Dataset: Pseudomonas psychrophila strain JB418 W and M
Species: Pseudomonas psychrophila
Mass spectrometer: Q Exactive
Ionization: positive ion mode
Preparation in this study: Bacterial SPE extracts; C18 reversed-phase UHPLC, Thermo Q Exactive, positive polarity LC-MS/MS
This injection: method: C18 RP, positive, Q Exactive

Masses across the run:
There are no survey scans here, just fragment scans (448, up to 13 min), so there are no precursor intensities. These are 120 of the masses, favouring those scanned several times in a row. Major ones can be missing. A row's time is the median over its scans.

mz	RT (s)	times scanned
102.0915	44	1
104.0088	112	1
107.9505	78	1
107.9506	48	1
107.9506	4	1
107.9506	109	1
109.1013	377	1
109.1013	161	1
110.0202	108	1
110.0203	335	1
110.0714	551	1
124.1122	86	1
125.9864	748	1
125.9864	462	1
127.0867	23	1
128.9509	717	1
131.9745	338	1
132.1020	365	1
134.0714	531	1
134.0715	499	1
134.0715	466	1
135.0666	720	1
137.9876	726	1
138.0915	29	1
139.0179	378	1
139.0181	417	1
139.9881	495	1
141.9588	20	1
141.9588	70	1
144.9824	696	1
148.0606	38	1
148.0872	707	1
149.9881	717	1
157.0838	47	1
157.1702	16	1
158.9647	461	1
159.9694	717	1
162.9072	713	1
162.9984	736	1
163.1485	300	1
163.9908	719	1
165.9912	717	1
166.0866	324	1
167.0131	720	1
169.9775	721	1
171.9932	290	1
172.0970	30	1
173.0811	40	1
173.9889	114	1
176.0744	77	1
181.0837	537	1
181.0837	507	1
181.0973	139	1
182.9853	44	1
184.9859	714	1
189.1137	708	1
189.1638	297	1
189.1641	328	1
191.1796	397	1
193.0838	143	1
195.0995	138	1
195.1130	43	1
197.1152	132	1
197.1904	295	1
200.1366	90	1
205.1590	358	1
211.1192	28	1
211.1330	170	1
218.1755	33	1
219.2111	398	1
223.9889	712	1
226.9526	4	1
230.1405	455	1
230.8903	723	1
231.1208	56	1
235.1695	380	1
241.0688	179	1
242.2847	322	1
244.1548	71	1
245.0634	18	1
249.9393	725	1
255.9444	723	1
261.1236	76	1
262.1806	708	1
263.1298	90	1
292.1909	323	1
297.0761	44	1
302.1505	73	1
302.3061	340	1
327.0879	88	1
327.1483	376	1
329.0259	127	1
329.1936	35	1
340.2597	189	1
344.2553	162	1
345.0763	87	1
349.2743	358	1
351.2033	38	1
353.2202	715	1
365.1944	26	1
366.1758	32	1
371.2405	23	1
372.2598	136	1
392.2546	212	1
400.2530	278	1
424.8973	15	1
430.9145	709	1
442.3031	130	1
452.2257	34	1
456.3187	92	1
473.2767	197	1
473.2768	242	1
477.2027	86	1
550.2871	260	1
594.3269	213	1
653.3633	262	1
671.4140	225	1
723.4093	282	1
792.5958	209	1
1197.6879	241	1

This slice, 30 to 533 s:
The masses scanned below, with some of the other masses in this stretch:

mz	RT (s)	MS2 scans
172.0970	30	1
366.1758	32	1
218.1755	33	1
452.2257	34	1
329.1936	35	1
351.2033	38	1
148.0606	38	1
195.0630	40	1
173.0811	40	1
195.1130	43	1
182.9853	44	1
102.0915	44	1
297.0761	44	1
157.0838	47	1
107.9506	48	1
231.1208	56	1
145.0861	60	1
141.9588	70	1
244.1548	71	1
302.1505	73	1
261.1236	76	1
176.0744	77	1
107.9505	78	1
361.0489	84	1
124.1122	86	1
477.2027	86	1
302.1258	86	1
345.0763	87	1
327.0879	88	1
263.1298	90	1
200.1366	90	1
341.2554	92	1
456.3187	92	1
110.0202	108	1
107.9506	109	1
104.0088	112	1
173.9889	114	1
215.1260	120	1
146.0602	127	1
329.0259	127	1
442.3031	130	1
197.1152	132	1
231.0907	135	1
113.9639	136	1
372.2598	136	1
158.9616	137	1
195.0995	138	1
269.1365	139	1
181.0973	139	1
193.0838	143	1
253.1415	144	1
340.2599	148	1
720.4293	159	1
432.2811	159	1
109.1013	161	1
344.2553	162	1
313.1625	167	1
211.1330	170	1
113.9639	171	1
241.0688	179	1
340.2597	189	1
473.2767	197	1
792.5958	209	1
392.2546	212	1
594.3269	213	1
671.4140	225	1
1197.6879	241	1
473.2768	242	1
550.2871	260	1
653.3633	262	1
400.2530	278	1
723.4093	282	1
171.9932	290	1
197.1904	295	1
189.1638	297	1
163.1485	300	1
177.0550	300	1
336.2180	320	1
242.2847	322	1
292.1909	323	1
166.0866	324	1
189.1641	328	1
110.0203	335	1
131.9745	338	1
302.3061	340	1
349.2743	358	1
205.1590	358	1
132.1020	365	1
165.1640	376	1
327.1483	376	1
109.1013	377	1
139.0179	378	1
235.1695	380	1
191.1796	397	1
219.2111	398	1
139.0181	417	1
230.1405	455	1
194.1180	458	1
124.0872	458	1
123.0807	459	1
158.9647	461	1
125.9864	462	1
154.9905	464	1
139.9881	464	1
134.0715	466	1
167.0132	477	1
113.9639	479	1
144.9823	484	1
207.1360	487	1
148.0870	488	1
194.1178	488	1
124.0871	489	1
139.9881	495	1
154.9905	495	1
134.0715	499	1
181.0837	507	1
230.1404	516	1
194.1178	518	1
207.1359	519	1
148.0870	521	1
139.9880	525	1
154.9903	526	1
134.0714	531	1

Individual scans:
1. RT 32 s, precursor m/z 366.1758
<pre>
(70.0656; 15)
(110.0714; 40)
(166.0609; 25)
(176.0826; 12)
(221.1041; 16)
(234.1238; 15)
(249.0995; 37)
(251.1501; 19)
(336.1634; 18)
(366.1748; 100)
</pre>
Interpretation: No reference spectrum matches. Formula: undetermined. Small ions: 166.0609 C7H8N3O2+, 110.0714 C5H8N3+, 70.0656 C4H8N+.

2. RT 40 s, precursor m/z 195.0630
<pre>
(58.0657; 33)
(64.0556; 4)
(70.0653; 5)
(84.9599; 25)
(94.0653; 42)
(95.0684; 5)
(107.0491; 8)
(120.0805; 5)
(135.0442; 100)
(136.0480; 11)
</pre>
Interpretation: Best ion formula, uncertain: C8H12NaO4+. Another ion of the same compound would help confirm this.

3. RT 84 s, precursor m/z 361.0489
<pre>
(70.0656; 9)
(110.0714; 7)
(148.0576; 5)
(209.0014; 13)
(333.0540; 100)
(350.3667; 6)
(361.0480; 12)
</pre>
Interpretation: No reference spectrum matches. Formula: undetermined. Mass differences fit CO to 333.0540. Small ions: 110.0714 C5H8N3+, 70.0656 C4H8N+.

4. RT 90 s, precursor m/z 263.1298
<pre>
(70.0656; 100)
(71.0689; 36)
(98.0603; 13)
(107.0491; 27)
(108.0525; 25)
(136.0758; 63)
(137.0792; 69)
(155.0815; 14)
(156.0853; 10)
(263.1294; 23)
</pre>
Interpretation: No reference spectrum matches. Formula: undetermined. Small ions: 107.0491 C7H7O+, 70.0656 C4H8N+.

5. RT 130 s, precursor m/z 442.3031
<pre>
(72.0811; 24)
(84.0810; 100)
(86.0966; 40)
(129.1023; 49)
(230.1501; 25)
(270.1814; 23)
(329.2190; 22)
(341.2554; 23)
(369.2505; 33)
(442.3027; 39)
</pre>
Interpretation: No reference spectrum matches. Formula candidates: C21H40N5O5+, score 0.89. Top candidate: [M+H]+ of C21H39N5O5. Under C21H40N5O5+: fragment formulas: 369.2505 C18H33N4O4+, 341.2554 C17H33N4O3+, 329.2190 C15H29N4O4+, 270.1814 C13H24N3O3+, 230.1501 C10H20N3O3+, 129.1023 C6H13N2O+, 86.0966 C5H12N+, 84.0810 C5H10N+, 72.0811 C4H10N+.

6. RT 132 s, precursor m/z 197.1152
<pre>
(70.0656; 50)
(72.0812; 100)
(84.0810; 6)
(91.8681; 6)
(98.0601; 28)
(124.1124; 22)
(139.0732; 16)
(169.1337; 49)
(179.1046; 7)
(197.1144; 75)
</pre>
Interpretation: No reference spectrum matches. Formula: undetermined. Small ions: 124.1124 C8H14N+, 72.0812 C4H10N+.

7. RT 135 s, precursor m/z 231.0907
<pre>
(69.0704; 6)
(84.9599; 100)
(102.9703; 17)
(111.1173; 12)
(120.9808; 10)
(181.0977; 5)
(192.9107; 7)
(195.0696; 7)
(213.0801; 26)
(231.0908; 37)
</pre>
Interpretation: Likely calcium adduct ion: CaC9H19O4+.

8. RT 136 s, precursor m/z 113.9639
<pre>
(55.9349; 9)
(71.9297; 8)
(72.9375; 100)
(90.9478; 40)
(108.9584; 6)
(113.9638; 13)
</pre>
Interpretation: Likely inorganic or metal-containing ion.

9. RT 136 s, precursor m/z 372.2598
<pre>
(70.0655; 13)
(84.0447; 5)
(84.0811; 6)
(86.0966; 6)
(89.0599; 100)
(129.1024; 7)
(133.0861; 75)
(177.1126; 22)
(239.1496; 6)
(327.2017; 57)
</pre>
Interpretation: Likely formula C16H34O8 ([M+NH4]+, ion C16H38NO8+). Likely class: Organooxygen compounds.
Peaks:
- 89.0599 C4H9O2+
- 133.0861 C6H13O3+
- 177.1126 C8H17O4+
- 239.1496 C10H23O6+
- 327.2017 C14H31O8+ (loss of C2H7N)

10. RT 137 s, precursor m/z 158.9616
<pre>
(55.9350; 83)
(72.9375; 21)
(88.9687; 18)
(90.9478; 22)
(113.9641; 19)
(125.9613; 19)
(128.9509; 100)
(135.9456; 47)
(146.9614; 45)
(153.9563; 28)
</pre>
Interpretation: Likely salt cluster ion.

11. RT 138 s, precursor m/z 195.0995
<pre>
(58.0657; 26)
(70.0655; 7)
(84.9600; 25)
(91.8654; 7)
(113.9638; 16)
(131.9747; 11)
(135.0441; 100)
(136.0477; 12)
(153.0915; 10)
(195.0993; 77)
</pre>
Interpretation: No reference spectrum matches. Formula: undetermined. Small ions: 153.0915 C9H13O2+, 70.0655 C4H8N+, 58.0657 C3H8N+.

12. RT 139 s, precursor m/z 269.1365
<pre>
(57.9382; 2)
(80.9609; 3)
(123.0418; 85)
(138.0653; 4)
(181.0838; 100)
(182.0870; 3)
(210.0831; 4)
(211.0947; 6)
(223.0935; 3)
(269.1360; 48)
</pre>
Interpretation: Best ion formula, uncertain: C12H22NaO5+.
Peaks:
- 123.0418 C5H8NaO2+
- 181.0838 C8H14NaO3+ (loss of C4H8O2)
- 211.0947 C9H16NaO4+ (loss of C3H6O)
- 269.1360 C12H22NaO5+ (precursor)

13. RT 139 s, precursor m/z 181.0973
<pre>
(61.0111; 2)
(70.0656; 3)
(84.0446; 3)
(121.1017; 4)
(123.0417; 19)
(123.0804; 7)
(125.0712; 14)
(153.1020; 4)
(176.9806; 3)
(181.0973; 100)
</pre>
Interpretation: Best ion formula, uncertain: C9H13N2O2+. The call may need more than this one scan.
Peaks:
- 70.0656 C4H8N+
- 84.0446 C4H6NO+ (loss of C5H7NO)
- 123.0804 C8H11O+ (loss of CH2N2O)
- 125.0712 C6H9N2O+ (loss of C3H4O)
- 153.1020 C8H13N2O+ (loss of CO)
- 181.0973 C9H13N2O2+ (precursor)

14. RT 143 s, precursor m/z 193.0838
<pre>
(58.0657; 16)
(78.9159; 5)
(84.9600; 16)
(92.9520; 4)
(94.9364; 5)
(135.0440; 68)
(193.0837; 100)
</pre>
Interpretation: Composition C9H14NaO3+; not identified further. Another ion of the same compound would help confirm this.

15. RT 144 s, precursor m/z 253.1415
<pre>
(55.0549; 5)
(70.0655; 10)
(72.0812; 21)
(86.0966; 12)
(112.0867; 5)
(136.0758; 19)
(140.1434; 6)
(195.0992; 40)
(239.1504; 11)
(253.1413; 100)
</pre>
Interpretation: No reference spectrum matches. Formula candidates: C10H17N6O2+, score 0.21. Small ions: 112.0867 C5H10N3+, 86.0966 C5H12N+, 72.0812 C4H10N+, 70.0655 C4H8N+.

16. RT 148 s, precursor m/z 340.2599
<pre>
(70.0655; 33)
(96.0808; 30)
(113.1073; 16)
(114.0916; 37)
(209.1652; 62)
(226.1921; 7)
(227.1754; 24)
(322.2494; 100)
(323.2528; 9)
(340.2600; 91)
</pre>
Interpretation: Tentatively O=C1CCCCCNC(=O)CCCCCNC(=O)CCCCCN1 or a related isomer (C18H33N3O3, [M+H]+).
Peaks:
- 70.0655 C4H8N+
- 96.0808 C6H10N+
- 113.1073 C6H13N2+
- 114.0916 C6H12NO+
- 209.1652 C12H21N2O+
- 226.1921 C12H24N3O+
- 227.1754 C12H23N2O2+
- 322.2494 C18H32N3O2+ (loss of H2O)
- 340.2600 C18H34N3O3+ (precursor)
Ranked candidates for C18H33N3O3 [M+H]+:
- O=C1CCCCCNC(=O)CCCCCNC(=O)CCCCCN1, p=43%
- other, p=57%

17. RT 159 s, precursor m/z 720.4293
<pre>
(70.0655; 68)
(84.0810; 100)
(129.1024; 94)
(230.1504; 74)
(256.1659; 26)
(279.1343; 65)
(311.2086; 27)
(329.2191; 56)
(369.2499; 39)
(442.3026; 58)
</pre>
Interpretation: Tentatively CCC(C)C(NC(=O)C(NC(=O)C(CCCCN)NC(=O)C(N)C(C)O)C(C)C)C(=O)N1CCCC1C(=O)NC(Cc1ccc(O)cc1)C(=O)O or a related isomer (C35H57N7O9, [M+H]+). Likely class: Carboxylic acids and derivatives.
Peaks:
- 70.0655 C4H8N+
- 84.0810 C5H10N+
- 129.1024 C6H13N2O+
- 230.1504 C10H20N3O3+
- 256.1659 C12H22N3O3+
- 279.1343 C14H19N2O4+
- 311.2086 C15H27N4O3+
- 329.2191 C15H29N4O4+
Ranked candidates for C35H57N7O9 [M+H]+:
- CCC(C)C(NC(=O)C(NC(=O)C(CCCCN)NC(=O)C(N)C(C)O)C(C)C)C(=O)N1CCCC1C(=O)NC(Cc1ccc(O)cc1)C(=O)O, p=14%
- other, p=86%

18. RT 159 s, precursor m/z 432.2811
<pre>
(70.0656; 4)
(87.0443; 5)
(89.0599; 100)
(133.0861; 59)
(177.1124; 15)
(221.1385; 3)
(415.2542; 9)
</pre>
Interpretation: [M+NH4]+ of C18H38O10, probably Nonaethylene glycol, OCCOCCOCCOCCOCCOCCOCCOCCOCCO. Likely class: Organooxygen compounds.
Peaks:
- 87.0443 C4H7O2+
- 89.0599 C4H9O2+
- 133.0861 C6H13O3+
- 177.1124 C8H17O4+
- 415.2542 C18H39O10+ (loss of NH3)
Ranked candidates for C18H38O10 [M+NH4]+:
- Nonaethylene glycol, OCCOCCOCCOCCOCCOCCOCCOCCOCCO, p=88%
- other, p=12%

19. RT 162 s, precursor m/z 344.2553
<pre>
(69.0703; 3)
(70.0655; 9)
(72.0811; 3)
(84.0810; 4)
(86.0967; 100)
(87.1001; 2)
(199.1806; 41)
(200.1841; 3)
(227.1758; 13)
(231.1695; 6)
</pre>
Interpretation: Likely formula C17H33N3O4 ([M+H]+, ion C17H34N3O4+).
Peaks:
- 70.0655 C4H8N+
- 84.0810 C5H10N+
- 86.0967 C5H12N+
- 199.1806 C11H23N2O+
- 227.1758 C12H23N2O2+
Ranked candidates for C17H33N3O4 [M+H]+:
- Ile-Ile-Val, CCC(C)C(N)C(=O)NC(C(=O)NC(C(=O)O)C(C)C)C(C)CC, p=18%
- Leu-Ile-Val, CCC(C)C(NC(=O)C(N)CC(C)C)C(=O)NC(C(=O)O)C(C)C, p=7%
- Ile-Leu-Val, CCC(C)C(N)C(=O)NC(CC(C)C)C(=O)NC(C(=O)O)C(C)C, p=7%
- Leu-Leu-Val, CC(C)CC(N)C(=O)NC(CC(C)C)C(=O)NC(C(=O)O)C(C)C, p=5%
- other, p=63%

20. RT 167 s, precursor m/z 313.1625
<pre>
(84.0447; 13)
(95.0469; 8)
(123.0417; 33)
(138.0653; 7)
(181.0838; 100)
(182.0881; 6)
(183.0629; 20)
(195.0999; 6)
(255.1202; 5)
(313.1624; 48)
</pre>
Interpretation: Likely formula C14H26O6 ([M+Na]+, ion C14H26NaO6+).
Peaks:
- 95.0469 C4H8NaO+
- 123.0417 C5H8NaO2+
- 181.0838 C8H14NaO3+
- 183.0629 C7H12NaO4+
- 195.0999 C9H16NaO3+
- 255.1202 C11H20NaO5+ (loss of C3H6O)
- 313.1624 C14H26NaO6+ (precursor)

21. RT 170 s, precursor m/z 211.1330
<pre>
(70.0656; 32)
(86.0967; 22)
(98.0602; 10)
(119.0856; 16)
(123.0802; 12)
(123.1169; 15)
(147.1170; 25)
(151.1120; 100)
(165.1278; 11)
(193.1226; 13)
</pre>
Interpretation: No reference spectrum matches. Formula: undetermined. Mass differences fit H2O to 193.1226, CH2O2 to 165.1278, C2H4O2 to 151.1120, CH2O2 + H2O to 147.1170. Small ions: 165.1278 C11H17O+, 151.1120 C10H15O+, 147.1170 C11H15+, 123.1169 C9H15+, 123.0802 C8H11O+, 119.0856 C9H11+, 86.0967 C5H12N+.

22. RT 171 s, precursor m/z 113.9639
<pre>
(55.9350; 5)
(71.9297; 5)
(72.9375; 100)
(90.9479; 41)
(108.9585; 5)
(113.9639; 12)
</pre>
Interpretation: Likely inorganic or metal-containing ion.

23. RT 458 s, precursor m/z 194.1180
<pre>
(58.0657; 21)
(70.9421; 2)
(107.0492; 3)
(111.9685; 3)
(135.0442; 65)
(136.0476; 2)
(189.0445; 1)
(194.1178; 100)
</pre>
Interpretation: Tentatively (4-carboxyphenyl)methyl-trimethylazanium, C[N+](C)(C)Cc1ccc(C(=O)O)cc1 (C11H16NO2, [M]+).
Peaks:
- 58.0657 C3H8N+
- 107.0492 C7H7O+ (loss of C4H9NO)
- 135.0442 C8H7O2+ (loss of C3H9N)
- 194.1178 C11H16NO2+ (precursor)
Ranked candidates for C11H16NO2 [M]+:
- (4-carboxyphenyl)methyl-trimethylazanium, C[N+](C)(C)Cc1ccc(C(=O)O)cc1, p=58%
- (3-carboxyphenyl)methyl-trimethylazanium, C[N+](C)(C)Cc1cccc(C(=O)O)c1, p=6%
- other, p=36%

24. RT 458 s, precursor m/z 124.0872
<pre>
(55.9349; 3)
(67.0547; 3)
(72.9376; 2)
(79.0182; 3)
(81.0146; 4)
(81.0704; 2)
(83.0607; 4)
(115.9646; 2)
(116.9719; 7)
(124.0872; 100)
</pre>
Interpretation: Composition C6H10N3+; not identified further.

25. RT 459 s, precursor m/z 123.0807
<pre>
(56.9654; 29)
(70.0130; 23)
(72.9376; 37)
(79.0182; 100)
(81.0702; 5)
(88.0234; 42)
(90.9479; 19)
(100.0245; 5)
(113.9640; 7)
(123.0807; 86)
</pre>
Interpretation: Likely formula C8H10O ([M+H]+, ion C8H11O+).

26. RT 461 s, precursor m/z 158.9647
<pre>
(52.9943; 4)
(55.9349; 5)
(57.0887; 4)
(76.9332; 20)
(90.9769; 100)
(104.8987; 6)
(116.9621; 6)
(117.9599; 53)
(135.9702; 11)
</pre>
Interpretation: Likely salt cluster ion.

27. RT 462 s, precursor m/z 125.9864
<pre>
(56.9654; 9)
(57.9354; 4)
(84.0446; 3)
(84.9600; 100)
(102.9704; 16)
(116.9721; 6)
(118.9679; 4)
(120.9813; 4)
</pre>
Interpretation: Likely inorganic or metal-containing ion.

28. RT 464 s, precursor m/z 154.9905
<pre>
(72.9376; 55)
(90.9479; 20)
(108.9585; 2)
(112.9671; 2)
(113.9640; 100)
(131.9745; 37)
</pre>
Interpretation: Likely inorganic or metal-containing ion.

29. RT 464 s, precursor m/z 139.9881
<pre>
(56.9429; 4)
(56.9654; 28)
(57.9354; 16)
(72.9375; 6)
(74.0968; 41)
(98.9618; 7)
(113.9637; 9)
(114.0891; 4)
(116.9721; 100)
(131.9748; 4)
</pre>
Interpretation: Likely inorganic or metal-containing ion.

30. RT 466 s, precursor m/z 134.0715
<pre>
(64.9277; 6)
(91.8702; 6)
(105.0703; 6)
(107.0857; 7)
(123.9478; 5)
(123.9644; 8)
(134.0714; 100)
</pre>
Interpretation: Best ion formula, uncertain: C7H8N3+. A better scan would help confirm this.

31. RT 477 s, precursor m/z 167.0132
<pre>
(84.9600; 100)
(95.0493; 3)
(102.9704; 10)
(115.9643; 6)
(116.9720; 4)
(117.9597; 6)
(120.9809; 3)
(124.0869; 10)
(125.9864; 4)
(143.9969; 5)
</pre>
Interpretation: Likely inorganic or metal-containing ion.

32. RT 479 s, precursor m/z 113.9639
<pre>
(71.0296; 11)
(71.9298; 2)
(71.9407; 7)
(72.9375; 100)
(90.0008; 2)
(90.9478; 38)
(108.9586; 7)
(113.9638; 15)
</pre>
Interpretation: Likely iron adduct ion: FeC2H4NO+.

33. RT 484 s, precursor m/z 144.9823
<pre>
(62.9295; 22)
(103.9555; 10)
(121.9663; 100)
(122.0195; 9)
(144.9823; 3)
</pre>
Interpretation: Likely inorganic or metal-containing ion.

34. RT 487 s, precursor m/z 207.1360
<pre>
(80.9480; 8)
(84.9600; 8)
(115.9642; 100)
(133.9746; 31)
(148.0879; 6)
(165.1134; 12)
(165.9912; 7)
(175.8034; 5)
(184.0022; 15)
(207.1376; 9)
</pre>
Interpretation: Best ion formula, uncertain: C11H20NaO2+. Another ion of the same compound would help confirm this. Some main peaks are unassigned, so the spectrum may be mixed.

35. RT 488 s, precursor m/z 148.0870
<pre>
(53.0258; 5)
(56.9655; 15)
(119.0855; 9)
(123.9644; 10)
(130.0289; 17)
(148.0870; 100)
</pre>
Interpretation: Best ion formula, uncertain: C8H10N3+. A better scan would help confirm this.

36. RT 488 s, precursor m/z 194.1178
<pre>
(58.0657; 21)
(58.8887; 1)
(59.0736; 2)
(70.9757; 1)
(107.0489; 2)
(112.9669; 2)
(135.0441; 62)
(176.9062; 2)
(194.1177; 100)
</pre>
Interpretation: Tentatively (4-carboxyphenyl)methyl-trimethylazanium, C[N+](C)(C)Cc1ccc(C(=O)O)cc1 (C11H16NO2, [M]+).
Peaks:
- 58.0657 C3H8N+
- 135.0441 C8H7O2+ (loss of C3H9N)
- 194.1177 C11H16NO2+ (precursor)
Ranked candidates for C11H16NO2 [M]+:
- (4-carboxyphenyl)methyl-trimethylazanium, C[N+](C)(C)Cc1ccc(C(=O)O)cc1, p=58%
- (3-carboxyphenyl)methyl-trimethylazanium, C[N+](C)(C)Cc1cccc(C(=O)O)c1, p=6%
- other, p=36%

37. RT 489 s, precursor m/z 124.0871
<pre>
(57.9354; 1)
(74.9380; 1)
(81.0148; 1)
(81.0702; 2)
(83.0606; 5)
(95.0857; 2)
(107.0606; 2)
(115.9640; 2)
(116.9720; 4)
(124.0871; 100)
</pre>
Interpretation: Composition C6H10N3+; not identified further.

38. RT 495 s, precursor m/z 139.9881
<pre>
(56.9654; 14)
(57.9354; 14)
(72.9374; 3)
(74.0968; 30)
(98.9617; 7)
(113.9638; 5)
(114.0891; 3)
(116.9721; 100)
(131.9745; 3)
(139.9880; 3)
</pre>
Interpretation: Likely inorganic or metal-containing ion.

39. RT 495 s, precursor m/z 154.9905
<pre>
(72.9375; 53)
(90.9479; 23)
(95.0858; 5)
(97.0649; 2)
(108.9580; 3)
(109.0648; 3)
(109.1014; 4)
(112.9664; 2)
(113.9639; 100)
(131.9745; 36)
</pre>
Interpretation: Likely inorganic or metal-containing ion.

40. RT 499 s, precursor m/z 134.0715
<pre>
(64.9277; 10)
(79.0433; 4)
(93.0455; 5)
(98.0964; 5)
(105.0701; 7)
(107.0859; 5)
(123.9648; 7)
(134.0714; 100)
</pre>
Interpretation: Best ion formula, uncertain: C7H8N3+. A better scan would help confirm this.

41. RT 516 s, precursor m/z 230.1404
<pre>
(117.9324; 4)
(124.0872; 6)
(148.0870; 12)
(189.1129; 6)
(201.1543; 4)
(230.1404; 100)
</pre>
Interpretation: Best ion formula, uncertain: C12H16N5+.
Peaks:
- 124.0872 C6H10N3+
- 148.0870 C8H10N3+ (loss of C4H6N2)
- 189.1129 C10H13N4+ (loss of C2H3N)
- 230.1404 C12H16N5+ (precursor)

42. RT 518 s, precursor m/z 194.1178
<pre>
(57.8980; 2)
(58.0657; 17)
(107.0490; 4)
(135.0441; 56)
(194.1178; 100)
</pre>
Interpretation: Tentatively (4-carboxyphenyl)methyl-trimethylazanium, C[N+](C)(C)Cc1ccc(C(=O)O)cc1 (C11H16NO2, [M]+).
Peaks:
- 58.0657 C3H8N+
- 107.0490 C7H7O+ (loss of C4H9NO)
- 135.0441 C8H7O2+ (loss of C3H9N)
- 194.1178 C11H16NO2+ (precursor)
Ranked candidates for C11H16NO2 [M]+:
- (4-carboxyphenyl)methyl-trimethylazanium, C[N+](C)(C)Cc1ccc(C(=O)O)cc1, p=58%
- (3-carboxyphenyl)methyl-trimethylazanium, C[N+](C)(C)Cc1cccc(C(=O)O)c1, p=6%
- other, p=36%

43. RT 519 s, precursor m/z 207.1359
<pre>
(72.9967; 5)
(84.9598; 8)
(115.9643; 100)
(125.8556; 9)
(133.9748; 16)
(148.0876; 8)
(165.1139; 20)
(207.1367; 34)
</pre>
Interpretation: Composition C11H20NaO2+; not identified further. Another ion of the same compound would help confirm this. Some main peaks are unassigned, so the spectrum may be mixed.

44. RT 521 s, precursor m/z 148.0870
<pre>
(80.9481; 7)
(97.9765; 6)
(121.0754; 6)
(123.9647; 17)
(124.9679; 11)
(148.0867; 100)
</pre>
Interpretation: Composition C8H10N3+; not identified further. A better scan would help confirm this.

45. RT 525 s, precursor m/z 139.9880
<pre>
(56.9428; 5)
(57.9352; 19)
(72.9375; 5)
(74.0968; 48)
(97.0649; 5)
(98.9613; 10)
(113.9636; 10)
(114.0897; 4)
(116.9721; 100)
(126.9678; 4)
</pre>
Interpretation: Likely inorganic or metal-containing ion.

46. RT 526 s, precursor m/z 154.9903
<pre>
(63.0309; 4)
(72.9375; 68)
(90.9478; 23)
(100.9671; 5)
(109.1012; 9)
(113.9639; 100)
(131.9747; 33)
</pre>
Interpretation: Likely inorganic or metal-containing ion.

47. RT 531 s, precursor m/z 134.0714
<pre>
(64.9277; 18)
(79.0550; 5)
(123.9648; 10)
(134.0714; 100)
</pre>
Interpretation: Composition C7H8N3+; not identified further.

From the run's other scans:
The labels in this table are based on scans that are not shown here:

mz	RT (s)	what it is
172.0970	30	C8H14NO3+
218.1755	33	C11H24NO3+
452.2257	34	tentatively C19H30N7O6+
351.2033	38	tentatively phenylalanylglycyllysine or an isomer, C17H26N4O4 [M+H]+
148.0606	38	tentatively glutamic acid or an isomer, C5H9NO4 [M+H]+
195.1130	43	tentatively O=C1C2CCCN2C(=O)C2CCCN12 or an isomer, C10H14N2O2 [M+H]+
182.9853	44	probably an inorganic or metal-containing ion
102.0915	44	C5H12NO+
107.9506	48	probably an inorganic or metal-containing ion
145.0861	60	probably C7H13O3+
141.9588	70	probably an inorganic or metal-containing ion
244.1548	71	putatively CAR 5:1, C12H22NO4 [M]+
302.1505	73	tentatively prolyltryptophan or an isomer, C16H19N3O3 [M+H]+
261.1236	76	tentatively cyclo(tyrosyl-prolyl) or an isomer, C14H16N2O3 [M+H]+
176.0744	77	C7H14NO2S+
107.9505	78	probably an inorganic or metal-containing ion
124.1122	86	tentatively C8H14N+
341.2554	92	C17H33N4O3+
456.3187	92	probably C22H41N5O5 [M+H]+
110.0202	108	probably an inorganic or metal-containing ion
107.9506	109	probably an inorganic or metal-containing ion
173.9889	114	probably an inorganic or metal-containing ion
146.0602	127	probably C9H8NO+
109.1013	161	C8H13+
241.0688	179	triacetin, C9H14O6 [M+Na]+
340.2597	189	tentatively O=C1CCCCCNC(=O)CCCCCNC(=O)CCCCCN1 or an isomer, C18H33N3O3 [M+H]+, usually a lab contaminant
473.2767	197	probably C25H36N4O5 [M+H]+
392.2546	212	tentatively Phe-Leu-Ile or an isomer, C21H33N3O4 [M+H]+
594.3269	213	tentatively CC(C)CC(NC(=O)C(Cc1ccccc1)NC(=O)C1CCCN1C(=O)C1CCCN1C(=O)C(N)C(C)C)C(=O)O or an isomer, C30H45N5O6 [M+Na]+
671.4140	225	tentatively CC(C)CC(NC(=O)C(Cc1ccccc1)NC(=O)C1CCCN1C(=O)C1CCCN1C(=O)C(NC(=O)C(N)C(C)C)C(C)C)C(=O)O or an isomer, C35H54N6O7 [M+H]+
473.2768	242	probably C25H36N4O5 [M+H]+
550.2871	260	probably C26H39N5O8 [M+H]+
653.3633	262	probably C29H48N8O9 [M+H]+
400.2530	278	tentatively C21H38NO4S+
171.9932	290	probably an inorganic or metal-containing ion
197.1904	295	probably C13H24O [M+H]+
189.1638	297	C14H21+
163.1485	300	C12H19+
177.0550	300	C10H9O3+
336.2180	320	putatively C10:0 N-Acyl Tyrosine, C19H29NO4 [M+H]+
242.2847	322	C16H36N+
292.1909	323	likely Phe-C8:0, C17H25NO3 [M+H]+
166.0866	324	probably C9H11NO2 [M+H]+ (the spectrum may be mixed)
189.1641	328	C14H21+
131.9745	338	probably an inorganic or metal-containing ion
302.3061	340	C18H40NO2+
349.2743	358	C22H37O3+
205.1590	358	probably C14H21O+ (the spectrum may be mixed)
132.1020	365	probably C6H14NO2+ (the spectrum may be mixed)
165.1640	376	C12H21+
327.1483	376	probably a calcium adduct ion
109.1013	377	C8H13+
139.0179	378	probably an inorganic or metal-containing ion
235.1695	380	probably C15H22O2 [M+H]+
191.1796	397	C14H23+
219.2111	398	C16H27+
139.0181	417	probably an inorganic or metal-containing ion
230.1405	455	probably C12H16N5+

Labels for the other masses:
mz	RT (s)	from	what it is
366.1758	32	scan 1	no label
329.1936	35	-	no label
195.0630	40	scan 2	tentatively C8H12NaO4+
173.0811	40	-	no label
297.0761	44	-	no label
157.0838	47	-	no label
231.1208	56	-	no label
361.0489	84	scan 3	no label
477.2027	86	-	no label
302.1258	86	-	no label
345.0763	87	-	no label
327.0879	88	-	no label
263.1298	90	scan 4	no label
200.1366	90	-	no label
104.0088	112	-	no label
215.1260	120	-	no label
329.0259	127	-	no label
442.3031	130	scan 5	no label
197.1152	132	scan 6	no label
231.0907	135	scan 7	probably a calcium adduct ion
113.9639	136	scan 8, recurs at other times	probably an inorganic or metal-containing ion (perhaps background, or a peak's tail)
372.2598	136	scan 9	probably C16H34O8 [M+NH4]+
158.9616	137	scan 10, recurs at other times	probably a salt cluster ion (perhaps background, or a peak's tail)
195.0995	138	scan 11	no label
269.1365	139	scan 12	tentatively C12H22NaO5+
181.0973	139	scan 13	tentatively C9H13N2O2+
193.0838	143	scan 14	probably C9H14NaO3+
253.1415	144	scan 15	no label
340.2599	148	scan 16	tentatively O=C1CCCCCNC(=O)CCCCCNC(=O)CCCCCN1 or an isomer, C18H33N3O3 [M+H]+, usually a lab contaminant
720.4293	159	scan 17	tentatively CCC(C)C(NC(=O)C(NC(=O)C(CCCCN)NC(=O)C(N)C(C)O)C(C)C)C(=O)N1CCCC1C(=O)NC(Cc1ccc(O)cc1)C(=O)O or an isomer, C35H57N7O9 [M+H]+
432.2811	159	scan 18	likely Nonaethylene glycol, C18H38O10 [M+NH4]+, usually a lab contaminant
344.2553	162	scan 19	probably C17H33N3O4 [M+H]+
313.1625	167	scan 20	probably C14H26O6 [M+Na]+
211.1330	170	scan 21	no label
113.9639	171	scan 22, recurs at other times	probably an inorganic or metal-containing ion (perhaps background, or a peak's tail)
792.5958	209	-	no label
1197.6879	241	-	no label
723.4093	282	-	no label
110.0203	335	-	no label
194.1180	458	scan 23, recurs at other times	tentatively (4-carboxyphenyl)methyl-trimethylazanium, C11H16NO2 [M]+, usually a lab contaminant (perhaps background, or a peak's tail)
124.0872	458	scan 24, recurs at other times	probably C6H10N3+ (perhaps background, or a peak's tail)
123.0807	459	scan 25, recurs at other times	probably C8H10O [M+H]+ (perhaps background, or a peak's tail)
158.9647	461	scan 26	probably a salt cluster ion
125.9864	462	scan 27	probably an inorganic or metal-containing ion
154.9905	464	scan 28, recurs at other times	probably an inorganic or metal-containing ion (perhaps background, or a peak's tail)
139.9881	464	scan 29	probably an inorganic or metal-containing ion
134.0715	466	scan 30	tentatively C7H8N3+
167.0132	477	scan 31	probably an inorganic or metal-containing ion
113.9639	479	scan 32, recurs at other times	probably an iron adduct ion (perhaps background, or a peak's tail)
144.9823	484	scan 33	probably an inorganic or metal-containing ion
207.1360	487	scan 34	tentatively C11H20NaO2+ (the spectrum may be mixed)
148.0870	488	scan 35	tentatively C8H10N3+
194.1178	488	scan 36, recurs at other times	tentatively (4-carboxyphenyl)methyl-trimethylazanium, C11H16NO2 [M]+, usually a lab contaminant (perhaps background, or a peak's tail)
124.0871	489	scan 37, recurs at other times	probably C6H10N3+ (perhaps background, or a peak's tail)
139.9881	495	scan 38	probably an inorganic or metal-containing ion
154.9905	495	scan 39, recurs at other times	probably an inorganic or metal-containing ion (perhaps background, or a peak's tail)
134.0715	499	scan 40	tentatively C7H8N3+
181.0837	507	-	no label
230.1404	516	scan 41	tentatively C12H16N5+
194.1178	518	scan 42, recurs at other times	tentatively (4-carboxyphenyl)methyl-trimethylazanium, C11H16NO2 [M]+, usually a lab contaminant (perhaps background, or a peak's tail)
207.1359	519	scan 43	probably C11H20NaO2+ (the spectrum may be mixed)
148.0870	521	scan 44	probably C8H10N3+
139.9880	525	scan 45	probably an inorganic or metal-containing ion
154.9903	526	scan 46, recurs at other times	probably an inorganic or metal-containing ion (perhaps background, or a peak's tail)
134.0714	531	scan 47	probably C7H8N3+